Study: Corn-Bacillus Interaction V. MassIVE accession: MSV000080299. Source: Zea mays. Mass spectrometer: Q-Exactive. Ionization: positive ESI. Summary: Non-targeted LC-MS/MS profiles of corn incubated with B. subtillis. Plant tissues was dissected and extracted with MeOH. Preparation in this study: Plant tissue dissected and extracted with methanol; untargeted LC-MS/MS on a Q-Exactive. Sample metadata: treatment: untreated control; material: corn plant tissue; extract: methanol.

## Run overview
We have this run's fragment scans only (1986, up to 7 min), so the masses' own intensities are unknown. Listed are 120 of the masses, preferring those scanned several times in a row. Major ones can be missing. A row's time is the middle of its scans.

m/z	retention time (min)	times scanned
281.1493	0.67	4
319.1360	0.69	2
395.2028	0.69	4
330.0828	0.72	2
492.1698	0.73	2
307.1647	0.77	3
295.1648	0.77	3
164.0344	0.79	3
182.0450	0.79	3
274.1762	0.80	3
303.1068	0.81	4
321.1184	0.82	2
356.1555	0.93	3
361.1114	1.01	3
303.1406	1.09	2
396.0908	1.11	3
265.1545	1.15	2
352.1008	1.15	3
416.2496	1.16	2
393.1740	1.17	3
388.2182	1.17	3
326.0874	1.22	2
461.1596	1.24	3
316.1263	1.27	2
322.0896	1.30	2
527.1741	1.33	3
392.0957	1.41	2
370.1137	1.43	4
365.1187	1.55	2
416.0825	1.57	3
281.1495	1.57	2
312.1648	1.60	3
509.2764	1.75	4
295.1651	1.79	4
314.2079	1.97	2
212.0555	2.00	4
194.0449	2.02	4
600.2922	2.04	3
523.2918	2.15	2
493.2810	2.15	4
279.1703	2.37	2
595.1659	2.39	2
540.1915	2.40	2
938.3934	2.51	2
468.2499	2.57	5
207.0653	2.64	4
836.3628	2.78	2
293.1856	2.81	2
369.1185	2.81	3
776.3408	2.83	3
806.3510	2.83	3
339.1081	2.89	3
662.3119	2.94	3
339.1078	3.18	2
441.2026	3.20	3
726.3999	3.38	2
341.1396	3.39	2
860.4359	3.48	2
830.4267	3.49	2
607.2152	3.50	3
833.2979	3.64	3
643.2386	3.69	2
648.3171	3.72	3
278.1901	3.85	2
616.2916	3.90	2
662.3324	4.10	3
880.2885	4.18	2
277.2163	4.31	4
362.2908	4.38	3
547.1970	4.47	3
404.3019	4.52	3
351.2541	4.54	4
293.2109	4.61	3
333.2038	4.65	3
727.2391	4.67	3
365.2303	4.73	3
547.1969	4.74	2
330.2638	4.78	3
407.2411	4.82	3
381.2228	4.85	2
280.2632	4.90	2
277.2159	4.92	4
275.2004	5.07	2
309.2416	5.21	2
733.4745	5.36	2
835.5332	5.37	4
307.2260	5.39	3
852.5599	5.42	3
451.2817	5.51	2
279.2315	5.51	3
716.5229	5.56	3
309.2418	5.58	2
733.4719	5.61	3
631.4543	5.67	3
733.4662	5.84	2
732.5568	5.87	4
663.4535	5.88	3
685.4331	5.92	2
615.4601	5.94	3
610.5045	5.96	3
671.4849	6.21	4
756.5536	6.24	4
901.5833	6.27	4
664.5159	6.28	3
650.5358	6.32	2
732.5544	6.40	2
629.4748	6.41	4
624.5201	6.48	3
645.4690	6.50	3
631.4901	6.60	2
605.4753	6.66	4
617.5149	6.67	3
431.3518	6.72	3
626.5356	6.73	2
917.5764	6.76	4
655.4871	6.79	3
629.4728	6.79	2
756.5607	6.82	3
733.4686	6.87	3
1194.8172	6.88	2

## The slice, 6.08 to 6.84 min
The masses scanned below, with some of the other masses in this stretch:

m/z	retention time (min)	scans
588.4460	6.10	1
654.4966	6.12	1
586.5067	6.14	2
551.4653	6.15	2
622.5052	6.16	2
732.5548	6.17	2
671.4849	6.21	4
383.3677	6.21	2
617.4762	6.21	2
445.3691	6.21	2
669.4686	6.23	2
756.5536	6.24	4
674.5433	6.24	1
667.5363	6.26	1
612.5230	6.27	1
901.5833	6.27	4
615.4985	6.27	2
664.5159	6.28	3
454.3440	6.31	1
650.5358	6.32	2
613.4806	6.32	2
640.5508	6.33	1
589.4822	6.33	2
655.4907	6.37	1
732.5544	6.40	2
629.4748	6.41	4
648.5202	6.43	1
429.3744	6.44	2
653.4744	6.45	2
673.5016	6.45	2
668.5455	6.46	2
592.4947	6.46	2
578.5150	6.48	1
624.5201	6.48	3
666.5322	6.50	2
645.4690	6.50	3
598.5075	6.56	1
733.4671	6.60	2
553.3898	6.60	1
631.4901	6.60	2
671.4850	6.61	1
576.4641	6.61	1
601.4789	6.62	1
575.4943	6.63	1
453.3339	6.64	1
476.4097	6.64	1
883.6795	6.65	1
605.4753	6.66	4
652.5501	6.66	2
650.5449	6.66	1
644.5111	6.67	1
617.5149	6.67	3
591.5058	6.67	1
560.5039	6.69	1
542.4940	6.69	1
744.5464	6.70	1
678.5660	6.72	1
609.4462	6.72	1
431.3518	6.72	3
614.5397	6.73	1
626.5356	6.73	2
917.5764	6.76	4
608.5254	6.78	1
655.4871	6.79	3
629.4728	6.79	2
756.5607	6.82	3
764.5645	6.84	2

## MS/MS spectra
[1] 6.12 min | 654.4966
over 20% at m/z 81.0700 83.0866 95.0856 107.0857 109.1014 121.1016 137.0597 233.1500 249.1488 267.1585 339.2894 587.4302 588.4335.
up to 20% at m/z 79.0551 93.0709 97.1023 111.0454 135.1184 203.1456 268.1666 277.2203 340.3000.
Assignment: By mass alone: 121.1016 C9H13+, 109.1014 C8H13+, 107.0857 C8H11+, 95.0856 C7H11+, 93.0709 C7H9+, 83.0866 C6H11+, 81.0700 C6H9+, 79.0551 C6H7+. No formula scored well. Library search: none.

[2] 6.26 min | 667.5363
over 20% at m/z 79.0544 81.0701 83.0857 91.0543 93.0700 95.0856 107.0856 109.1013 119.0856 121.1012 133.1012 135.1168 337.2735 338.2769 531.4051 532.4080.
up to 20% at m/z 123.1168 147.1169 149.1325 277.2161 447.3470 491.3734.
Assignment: Tentative composition C36H75O10+. This ion alone may not settle the call. (p = 0.67).
Fragment ions: 337.2735 C21H37O3+ | 277.2161 C18H29O2+ | 149.1325 C11H17+ | 147.1169 C11H15+ | 135.1168 C10H15+ | 133.1012 C10H13+ | 123.1168 C9H15+ | 121.1012 C9H13+ | 119.0856 C9H11+ | 109.1013 C8H13+ | 107.0856 C8H11+ | 95.0856 C7H11+ | 93.0700 C7H9+ | 91.0543 C7H7+ | 83.0857 C6H11+ | 81.0701 C6H9+ | 79.0544 C6H7+

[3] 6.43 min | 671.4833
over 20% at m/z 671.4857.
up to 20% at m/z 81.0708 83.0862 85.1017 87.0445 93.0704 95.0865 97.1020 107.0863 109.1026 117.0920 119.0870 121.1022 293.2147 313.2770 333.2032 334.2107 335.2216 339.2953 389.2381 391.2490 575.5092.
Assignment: Tentative composition C39H68NaO7+.
Fragment ions: 671.4857 C39H68NaO7+ (precursor) | 391.2490 C23H35O5+ | 333.2032 C18H30NaO4+ | 121.1022 C9H13+ | 117.0920 C6H13O2+ | 107.0863 C8H11+ | 97.1020 C7H13+ | 95.0865 C7H11+ | 93.0704 C7H9+ | 87.0445 C4H7O2+ | 85.1017 C6H13+ | 83.0862 C6H11+ | 81.0708 C6H9+

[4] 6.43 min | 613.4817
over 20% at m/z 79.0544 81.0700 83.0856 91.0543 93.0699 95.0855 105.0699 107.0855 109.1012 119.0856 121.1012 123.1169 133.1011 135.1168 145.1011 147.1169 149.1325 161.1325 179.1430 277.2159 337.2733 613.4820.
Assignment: The ion is C39H65O5+. (p = 0.97). Likely class: Glycerolipids. This scan alone may not settle the call.
Fragment ions: 613.4820 C39H65O5+ (precursor) | 337.2733 C21H37O3+ | 277.2159 C18H29O2+ | 179.1430 C12H19O+ | 161.1325 C12H17+ | 149.1325 C11H17+ | 147.1169 C11H15+ | 145.1011 C11H13+ | 135.1168 C10H15+ | 133.1011 C10H13+ | 123.1169 C9H15+ | 121.1012 C9H13+ | 119.0856 C9H11+ | 109.1012 C8H13+ | 107.0855 C8H11+ | 105.0699 C8H9+ | 95.0855 C7H11+ | 93.0699 C7H9+ | 91.0543 C7H7+ | 83.0856 C6H11+ | 81.0700 C6H9+ | 79.0544 C6H7+

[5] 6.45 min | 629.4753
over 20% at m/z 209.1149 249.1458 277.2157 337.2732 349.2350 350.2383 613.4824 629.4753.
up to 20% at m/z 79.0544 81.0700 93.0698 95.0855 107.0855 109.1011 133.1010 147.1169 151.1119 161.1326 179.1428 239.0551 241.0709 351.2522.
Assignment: Ion C37H66NaO6+, likely [M+Na]+ of C37H66O6; structure open. This scan alone may not settle the call. (p = 0.88).
Fragment ions: 629.4753 C37H66NaO6+ (precursor) | 349.2350 C19H34NaO4+ | 249.1458 C13H22NaO3+ | 241.0709 C11H13O6+ | 209.1149 C10H18NaO3+ | 179.1428 C12H19O+ | 161.1326 C12H17+ | 151.1119 C10H15O+ | 147.1169 C11H15+ | 133.1010 C10H13+ | 109.1011 C8H13+ | 107.0855 C8H11+ | 95.0855 C7H11+ | 93.0698 C7H9+ | 81.0700 C6H9+ | 79.0544 C6H7+

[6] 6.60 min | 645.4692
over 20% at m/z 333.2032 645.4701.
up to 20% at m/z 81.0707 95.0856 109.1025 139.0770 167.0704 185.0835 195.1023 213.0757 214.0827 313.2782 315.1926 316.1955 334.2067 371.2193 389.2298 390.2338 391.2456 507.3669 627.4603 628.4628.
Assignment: Tentative composition C37H66NaO7+. This scan alone may not settle the call. (p = 0.84).
Ranked candidates for C37H66O7 [M+Na]+: Bullatacin, CCCCCCCCCCC(O)C1CCC(C2CCC(C(O)CCCCCCCCCCC(O)CC3=CC(C)OC3=O)O2)O1, p=0.18 | Squamocin, CCCCCCC(O)CCCC(O)C1CCC(C2CCC(C(O)CCCCCCCCCCCCC3=CC(C)OC3=O)O2)O1, p=0.07 | Bullatacinone, CCCCCCCCCCC(O)C1CCC(C2CCC(C(O)CCCCCCCCCCC3CC(CC(C)=O)C(=O)O3)O2)O1, p=0.04 | something else, p=0.71
Fragment ions: 645.4701 C37H66NaO7+ (precursor) | 627.4603 C37H64NaO6+ (H2O lost) | 389.2298 C21H34NaO5+ | 371.2193 C21H32NaO4+ | 333.2032 C18H30NaO4+ | 315.1926 C18H28NaO3+ | 213.0757 C10H13O5+ | 195.1023 C11H15O3+ | 167.0704 C9H11O3+ | 95.0856 C7H11+ | 81.0707 C6H9+

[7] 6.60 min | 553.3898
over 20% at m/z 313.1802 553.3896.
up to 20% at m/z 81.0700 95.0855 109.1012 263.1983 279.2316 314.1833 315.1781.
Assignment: Tentative composition C30H58NaO5S+. (p = 0.71).
Ranked candidates for C30H58O5S [M+Na]+: Didodecyl 3,3'-sulphinylbispropionate, CCCCCCCCCCCCOC(=O)CC[S+]([O-])CCC(=O)OCCCCCCCCCCCC, p=0.37 | something else, p=0.63
Fragment ions: 553.3896 C30H58NaO5S+ (precursor) | 313.1802 C15H30NaO3S+ | 279.2316 C18H31O2+ | 263.1983 C15H28NaO2+ | 95.0855 C7H11+ | 81.0700 C6H9+

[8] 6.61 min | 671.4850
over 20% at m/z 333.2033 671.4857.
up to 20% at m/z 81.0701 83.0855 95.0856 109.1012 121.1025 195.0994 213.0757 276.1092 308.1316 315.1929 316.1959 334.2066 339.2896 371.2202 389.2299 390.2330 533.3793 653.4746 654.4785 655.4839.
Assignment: Ion C39H68NaO7+, likely [M+Na]+ of C39H68O7; structure open. (p = 0.80).
Fragment ions: 671.4857 C39H68NaO7+ (precursor) | 653.4746 C39H66NaO6+ (H2O lost) | 533.3793 C30H54NaO6+ (C9H14O lost) | 371.2202 C21H32NaO4+ | 339.2896 C21H39O3+ | 333.2033 C18H30NaO4+ | 315.1929 C18H28NaO3+ | 213.0757 C10H13O5+ | 195.0994 C9H16NaO3+ | 109.1012 C8H13+ | 95.0856 C7H11+ | 83.0855 C6H11+ | 81.0701 C6H9+

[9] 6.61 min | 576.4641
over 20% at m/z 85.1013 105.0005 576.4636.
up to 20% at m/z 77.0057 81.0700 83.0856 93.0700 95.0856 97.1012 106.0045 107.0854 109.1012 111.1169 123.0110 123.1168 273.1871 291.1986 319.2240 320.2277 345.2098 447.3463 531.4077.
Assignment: Ion C32H66NO5S+, likely [M+NH4]+ of C32H62O5S; structure open. (p = 0.79).
Ranked candidates for C32H62O5S [M+NH4]+: CCCCCCCCCCCCCCOC(=O)CCS(=O)CCC(=O)OCCCCCCCCCCCC (in silico), p=0.19 | something else, p=0.81
Fragment ions: 576.4636 C32H66NO5S+ (precursor) | 531.4077 C30H59O5S+ (C2H7N lost) | 273.1871 C15H29O2S+ | 123.1168 C9H15+ | 123.0110 C3H7O3S+ | 111.1169 C8H15+ | 109.1012 C8H13+ | 105.0005 C3H5O2S+ | 97.1012 C7H13+ | 95.0856 C7H11+ | 93.0700 C7H9+ | 85.1013 C6H13+ | 83.0856 C6H11+ | 81.0700 C6H9+ | 77.0057 C2H5OS+

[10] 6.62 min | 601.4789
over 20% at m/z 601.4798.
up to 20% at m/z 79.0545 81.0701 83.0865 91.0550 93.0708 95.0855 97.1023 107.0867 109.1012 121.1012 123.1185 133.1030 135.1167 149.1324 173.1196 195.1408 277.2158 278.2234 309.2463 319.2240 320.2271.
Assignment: Tentative composition C36H66NaO5+. This scan alone may not settle the call. (p = 0.68).
Fragment ions: 601.4798 C36H66NaO5+ (precursor) | 319.2240 C18H32NaO3+ | 149.1324 C11H17+ | 135.1167 C10H15+ | 121.1012 C9H13+ | 109.1012 C8H13+ | 97.1023 C7H13+ | 95.0855 C7H11+ | 93.0708 C7H9+ | 91.0550 C7H7+ | 83.0865 C6H11+ | 81.0701 C6H9+ | 79.0545 C6H7+

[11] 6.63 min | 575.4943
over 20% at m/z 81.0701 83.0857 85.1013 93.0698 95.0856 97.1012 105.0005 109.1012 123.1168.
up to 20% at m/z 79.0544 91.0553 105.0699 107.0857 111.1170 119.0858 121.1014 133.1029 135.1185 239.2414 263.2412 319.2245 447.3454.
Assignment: By mass alone: 123.1168 C9H15+, 121.1014 C9H13+, 119.0858 C9H11+, 111.1170 C8H15+, 109.1012 C8H13+, 107.0857 C8H11+, 105.0699 C8H9+, 97.1012 C7H13+, 95.0856 C7H11+, 93.0698 C7H9+, 91.0553 C7H7+, 85.1013 C6H13+, 83.0857 C6H11+, 81.0701 C6H9+, 79.0544 C6H7+. No formula scored well. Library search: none.

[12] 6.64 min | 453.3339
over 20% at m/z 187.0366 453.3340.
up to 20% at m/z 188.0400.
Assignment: Tentative composition C28H46NaO3+. (p = 0.58).
Ranked candidates for C28H46O3 [M+Na]+: Cc1c(O)cc2c(c1C=O)OC(C)(CCCC(C)CCCC(C)CCCC(C)C)CC2, p=0.11 | Cc1cc(O)c(C=O)c2c1OC(C)(CCCC(C)CCCC(C)CCCC(C)C)CC2, p=0.10 | CC(=O)c1c(O)ccc2c1OC(C)(CCCC(C)CCCC(C)CCCC(C)C)CC2, p=0.06 | CC(=O)c1cc2c(cc1O)OC(C)(CCCC(C)CCCC(C)CCCC(C)C)CC2, p=0.04 | something else, p=0.69
Fragment ions: 453.3340 C28H46NaO3+ (precursor) | 187.0366 C9H8NaO3+

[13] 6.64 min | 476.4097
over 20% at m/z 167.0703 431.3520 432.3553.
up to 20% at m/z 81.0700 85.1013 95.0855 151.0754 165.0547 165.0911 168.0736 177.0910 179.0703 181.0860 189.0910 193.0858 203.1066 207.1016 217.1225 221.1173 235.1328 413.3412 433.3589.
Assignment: Tentative composition C30H54NO3+. This spectrum alone may not be enough to confirm it. (p = 0.56).
Fragment ions: 431.3520 C28H47O3+ (C2H7N lost) | 413.3412 C28H45O2+ | 235.1328 C14H19O3+ | 221.1173 C13H17O3+ | 217.1225 C14H17O2+ | 207.1016 C12H15O3+ | 203.1066 C13H15O2+ | 193.0858 C11H13O3+ | 189.0910 C12H13O2+ | 181.0860 C10H13O3+ | 179.0703 C10H11O3+ | 177.0910 C11H13O2+ | 167.0703 C9H11O3+ | 165.0911 C10H13O2+ | 165.0547 C9H9O3+ | 151.0754 C9H11O2+ | 95.0855 C7H11+ | 85.1013 C6H13+ | 81.0700 C6H9+

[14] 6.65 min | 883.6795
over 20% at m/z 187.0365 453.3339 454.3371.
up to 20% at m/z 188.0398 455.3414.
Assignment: Ion C56H92NaO6+, likely [2M+Na]+ of C28H46O3; structure open. This ion alone may not settle the call. (p = 0.70).
Fragment ions: 187.0365 C9H8NaO3+

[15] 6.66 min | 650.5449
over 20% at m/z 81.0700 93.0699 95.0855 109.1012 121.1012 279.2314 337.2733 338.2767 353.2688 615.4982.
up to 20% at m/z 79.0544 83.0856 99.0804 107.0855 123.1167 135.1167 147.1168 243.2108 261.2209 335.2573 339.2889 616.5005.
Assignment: By mass alone: 147.1168 C11H15+, 135.1167 C10H15+, 123.1167 C9H15+, 121.1012 C9H13+, 109.1012 C8H13+, 107.0855 C8H11+, 95.0855 C7H11+, 93.0699 C7H9+, 83.0856 C6H11+, 81.0700 C6H9+, 79.0544 C6H7+. No formula scored well. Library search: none.

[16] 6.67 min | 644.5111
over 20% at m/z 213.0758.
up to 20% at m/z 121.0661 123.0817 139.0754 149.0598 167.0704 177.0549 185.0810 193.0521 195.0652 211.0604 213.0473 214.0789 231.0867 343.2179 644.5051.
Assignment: Ion C36H70NO8+, likely [M+NH4]+ of C36H66O8; structure open. (p = 0.78).
Fragment ions: 644.5051 C36H70NO8+ (precursor) | 231.0867 C10H15O6+ | 213.0758 C10H13O5+ | 195.0652 C10H11O4+ | 185.0810 C9H13O4+ | 177.0549 C10H9O3+ | 167.0704 C9H11O3+ | 149.0598 C9H9O2+ | 139.0754 C8H11O2+

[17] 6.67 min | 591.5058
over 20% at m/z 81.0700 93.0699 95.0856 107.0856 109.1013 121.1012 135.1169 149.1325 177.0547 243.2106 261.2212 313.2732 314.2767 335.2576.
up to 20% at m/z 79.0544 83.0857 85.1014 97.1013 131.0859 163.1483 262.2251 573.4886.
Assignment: By mass alone: 163.1483 C12H19+, 149.1325 C11H17+, 135.1169 C10H15+, 131.0859 C10H11+, 121.1012 C9H13+, 109.1013 C8H13+, 107.0856 C8H11+, 97.1013 C7H13+, 95.0856 C7H11+, 93.0699 C7H9+, 85.1014 C6H13+, 83.0857 C6H11+, 81.0700 C6H9+, 79.0544 C6H7+. No formula scored well. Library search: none.

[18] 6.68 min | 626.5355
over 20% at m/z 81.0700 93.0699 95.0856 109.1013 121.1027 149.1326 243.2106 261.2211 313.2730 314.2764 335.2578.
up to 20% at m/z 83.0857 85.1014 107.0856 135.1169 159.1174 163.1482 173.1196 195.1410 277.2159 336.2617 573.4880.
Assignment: Tentative composition C37H72NO6+.
Fragment ions: 573.4880 C37H65O4+ (2 H2O + NH3 lost) | 335.2578 C21H35O3+ | 313.2730 C19H37O3+ | 277.2159 C18H29O2+ | 261.2211 C18H29O+ | 243.2106 C18H27+ | 173.1196 C12H15N+• | 163.1482 C12H19+ | 159.1174 C12H15+ | 149.1326 C11H17+ | 135.1169 C10H15+ | 109.1013 C8H13+ | 107.0856 C8H11+ | 95.0856 C7H11+ | 93.0699 C7H9+ | 85.1014 C6H13+ | 83.0857 C6H11+ | 81.0700 C6H9+

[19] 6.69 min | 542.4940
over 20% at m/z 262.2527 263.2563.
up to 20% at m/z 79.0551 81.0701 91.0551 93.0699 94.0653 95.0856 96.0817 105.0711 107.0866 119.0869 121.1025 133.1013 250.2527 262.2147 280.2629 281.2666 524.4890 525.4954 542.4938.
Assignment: Tentatively the lipid Cer 36:4;O2 (C36H65NO3, [M+H-H2O]+). (p = 0.62).
Fragment ions: 542.4938 C36H64NO2+ (precursor) | 280.2629 C18H34NO+ | 262.2527 C18H32N+ | 250.2527 C17H32N+ | 95.0856 C7H11+ | 94.0653 C6H8N+ | 81.0701 C6H9+

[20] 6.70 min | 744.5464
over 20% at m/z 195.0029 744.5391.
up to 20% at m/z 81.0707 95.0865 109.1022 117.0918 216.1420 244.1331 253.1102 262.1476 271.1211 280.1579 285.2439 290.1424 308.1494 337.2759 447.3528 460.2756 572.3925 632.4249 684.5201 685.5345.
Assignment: By mass alone: 117.0918 C6H13O2+, 109.1022 C8H13+, 95.0865 C7H11+, 81.0707 C6H9+. No formula scored well. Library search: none.

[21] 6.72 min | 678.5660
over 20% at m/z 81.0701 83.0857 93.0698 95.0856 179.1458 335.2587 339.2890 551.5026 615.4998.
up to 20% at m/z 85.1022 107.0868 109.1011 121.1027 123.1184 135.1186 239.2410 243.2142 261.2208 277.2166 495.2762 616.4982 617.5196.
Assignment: Tentative composition C41H76NO6+.
Fragment ions: 615.4998 C39H67O5+ | 551.5026 C35H67O4+ (C6H9NO2 lost) | 339.2890 C21H39O3+ | 335.2587 C21H35O3+ | 277.2166 C18H29O2+ | 261.2208 C18H29O+ | 109.1011 C8H13+ | 95.0856 C7H11+ | 93.0698 C7H9+ | 85.1022 C6H13+ | 83.0857 C6H11+ | 81.0701 C6H9+

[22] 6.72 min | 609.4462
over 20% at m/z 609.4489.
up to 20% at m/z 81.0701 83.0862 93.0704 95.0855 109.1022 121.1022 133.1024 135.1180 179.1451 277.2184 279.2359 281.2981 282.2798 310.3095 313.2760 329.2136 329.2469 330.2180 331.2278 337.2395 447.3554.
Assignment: By mass alone: 121.1022 C9H13+, 109.1022 C8H13+, 95.0855 C7H11+, 93.0704 C7H9+, 83.0862 C6H11+, 81.0701 C6H9+. No formula scored well. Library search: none.

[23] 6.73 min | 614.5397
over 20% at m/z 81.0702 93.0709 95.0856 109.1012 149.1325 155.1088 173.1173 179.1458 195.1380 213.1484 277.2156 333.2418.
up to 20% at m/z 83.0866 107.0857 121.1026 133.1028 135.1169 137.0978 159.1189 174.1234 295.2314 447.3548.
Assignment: By mass alone: 149.1325 C11H17+, 135.1169 C10H15+, 109.1012 C8H13+, 107.0857 C8H11+, 95.0856 C7H11+, 93.0709 C7H9+, 83.0866 C6H11+, 81.0702 C6H9+. No formula scored well. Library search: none.

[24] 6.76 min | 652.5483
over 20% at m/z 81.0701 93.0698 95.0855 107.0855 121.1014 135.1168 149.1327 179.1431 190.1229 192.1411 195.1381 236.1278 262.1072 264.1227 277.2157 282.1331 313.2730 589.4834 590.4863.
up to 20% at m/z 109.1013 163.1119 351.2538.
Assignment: Tentative composition C39H74NO6+. This scan alone may not settle the call. (p = 0.63).
Fragment ions: 589.4834 C37H65O5+ | 351.2538 C21H35O4+ | 313.2730 C19H37O3+ | 282.1331 C14H20NO5+ | 277.2157 C18H29O2+ | 264.1227 C14H18NO4+ | 236.1278 C13H18NO3+ | 195.1381 C12H19O2+ | 190.1229 C12H16NO+ | 179.1431 C12H19O+ | 163.1119 C11H15O+ | 149.1327 C11H17+ | 135.1168 C10H15+ | 121.1014 C9H13+ | 109.1013 C8H13+ | 107.0855 C8H11+ | 95.0855 C7H11+ | 93.0698 C7H9+ | 81.0701 C6H9+

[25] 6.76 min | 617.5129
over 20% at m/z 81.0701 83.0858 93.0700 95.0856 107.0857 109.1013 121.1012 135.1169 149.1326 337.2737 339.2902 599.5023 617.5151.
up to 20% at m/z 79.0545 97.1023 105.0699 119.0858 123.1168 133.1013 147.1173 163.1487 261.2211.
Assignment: Tentative composition C39H69O5+. (p = 0.70).
Fragment ions: 617.5151 C39H69O5+ (precursor) | 599.5023 C39H67O4+ (H2O lost) | 339.2902 C21H39O3+ | 337.2737 C21H37O3+ | 261.2211 C18H29O+ | 163.1487 C12H19+ | 149.1326 C11H17+ | 147.1173 C11H15+ | 135.1169 C10H15+ | 133.1013 C10H13+ | 123.1168 C9H15+ | 121.1012 C9H13+ | 119.0858 C9H11+ | 109.1013 C8H13+ | 107.0857 C8H11+ | 105.0699 C8H9+ | 97.1023 C7H13+ | 95.0856 C7H11+ | 93.0700 C7H9+ | 83.0858 C6H11+ | 81.0701 C6H9+ | 79.0545 C6H7+

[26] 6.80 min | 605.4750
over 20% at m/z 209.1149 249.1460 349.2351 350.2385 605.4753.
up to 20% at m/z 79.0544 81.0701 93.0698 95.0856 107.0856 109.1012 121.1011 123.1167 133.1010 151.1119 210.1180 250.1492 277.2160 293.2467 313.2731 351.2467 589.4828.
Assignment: Tentative composition C35H66NaO6+. (p = 0.62).
Fragment ions: 605.4753 C35H66NaO6+ (precursor) | 349.2351 C19H34NaO4+ | 313.2731 C19H37O3+ | 277.2160 C18H29O2+ | 249.1460 C13H22NaO3+ | 209.1149 C10H18NaO3+ | 109.1012 C8H13+ | 95.0856 C7H11+ | 81.0701 C6H9+

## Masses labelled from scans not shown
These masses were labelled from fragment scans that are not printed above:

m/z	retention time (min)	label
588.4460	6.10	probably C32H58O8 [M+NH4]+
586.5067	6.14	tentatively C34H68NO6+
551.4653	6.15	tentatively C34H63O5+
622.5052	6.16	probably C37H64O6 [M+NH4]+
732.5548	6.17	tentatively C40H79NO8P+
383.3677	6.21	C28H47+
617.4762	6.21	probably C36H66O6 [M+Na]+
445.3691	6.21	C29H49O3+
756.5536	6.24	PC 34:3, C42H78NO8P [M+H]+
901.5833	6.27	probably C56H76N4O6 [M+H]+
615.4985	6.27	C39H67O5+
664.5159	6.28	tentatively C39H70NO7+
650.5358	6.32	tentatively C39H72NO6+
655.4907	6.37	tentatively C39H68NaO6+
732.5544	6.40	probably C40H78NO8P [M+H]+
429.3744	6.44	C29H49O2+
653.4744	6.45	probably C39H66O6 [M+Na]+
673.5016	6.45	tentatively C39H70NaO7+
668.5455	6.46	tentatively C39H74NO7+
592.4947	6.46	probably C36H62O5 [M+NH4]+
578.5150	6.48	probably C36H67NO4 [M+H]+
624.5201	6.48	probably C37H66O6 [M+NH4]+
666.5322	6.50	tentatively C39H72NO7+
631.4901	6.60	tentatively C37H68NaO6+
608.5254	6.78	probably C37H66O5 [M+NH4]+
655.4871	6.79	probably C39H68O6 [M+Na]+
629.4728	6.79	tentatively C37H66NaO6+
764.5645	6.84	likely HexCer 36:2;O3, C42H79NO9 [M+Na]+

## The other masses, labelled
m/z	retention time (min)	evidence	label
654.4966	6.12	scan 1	not assigned
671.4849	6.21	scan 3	tentatively C39H68NaO7+
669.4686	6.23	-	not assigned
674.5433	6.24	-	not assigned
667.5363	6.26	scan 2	tentatively C36H75O10+
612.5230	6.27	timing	probably [M+NH4]+ of the molecule that gives 617.4762 (C36H66O6)
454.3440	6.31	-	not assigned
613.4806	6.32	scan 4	probably C39H65O5+
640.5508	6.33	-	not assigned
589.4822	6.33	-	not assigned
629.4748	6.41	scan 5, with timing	probably [M+Na]+ of the molecule that gives 624.5201 (C37H66O6)
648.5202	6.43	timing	probably [M+NH4]+ of the molecule that gives 653.4744 (C39H66O6)
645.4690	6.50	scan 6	tentatively C37H66NaO7+
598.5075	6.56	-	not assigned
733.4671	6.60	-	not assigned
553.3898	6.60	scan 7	tentatively C30H58NaO5S+
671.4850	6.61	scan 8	probably C39H68O7 [M+Na]+
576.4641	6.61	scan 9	probably C32H62O5S [M+NH4]+
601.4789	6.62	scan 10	tentatively C36H66NaO5+
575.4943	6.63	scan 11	not assigned
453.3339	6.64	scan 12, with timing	probably [M+Na]+ of the molecule that gives 883.6795 (C28H46O3)
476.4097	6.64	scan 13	tentatively C30H54NO3+
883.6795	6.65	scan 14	probably C28H46O3 [2M+Na]+
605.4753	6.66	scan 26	tentatively C35H66NaO6+
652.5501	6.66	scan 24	tentatively C39H74NO6+
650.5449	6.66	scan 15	not assigned
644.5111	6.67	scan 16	probably C36H66O8 [M+NH4]+
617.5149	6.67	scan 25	tentatively C39H69O5+
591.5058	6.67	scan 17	not assigned
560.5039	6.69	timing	probably [M+H]+ of the molecule that gives 542.4940 (tentatively Cer 36:4;O2)
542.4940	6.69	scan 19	tentatively Cer 36:4;O2, C36H65NO3 [M+H-H2O]+
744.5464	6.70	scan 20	not assigned
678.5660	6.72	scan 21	tentatively C41H76NO6+
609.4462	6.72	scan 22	not assigned
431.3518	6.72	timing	probably [M+H]+ of the molecule that gives 883.6795 (C28H46O3)
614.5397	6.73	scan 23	not assigned
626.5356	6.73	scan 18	tentatively C37H72NO6+
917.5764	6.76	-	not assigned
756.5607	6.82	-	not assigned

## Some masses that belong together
- At 6.21 min, 2 masses probably come from one molecule, C36H66O6: 617.4762 [M+Na]+ and 612.5230 [M+NH4]+.
- At 6.45 min, 2 masses probably come from one molecule, C39H66O6: 653.4744 [M+Na]+ and 648.5202 [M+NH4]+.
- At 6.48 min, 2 masses probably come from one molecule, C37H66O6: 624.5201 [M+NH4]+ and 629.4748 [M+Na]+.
- At 6.65 min, 3 masses probably come from one molecule, C28H46O3: 883.6795 [2M+Na]+, 431.3518 [M+H]+ and 453.3339 [M+Na]+.
- At 6.69 min, 2 masses probably come from one molecule, tentatively Cer 36:4;O2 (C36H65NO3): 542.4940 [M+H-H2O]+ and 560.5039 [M+H]+.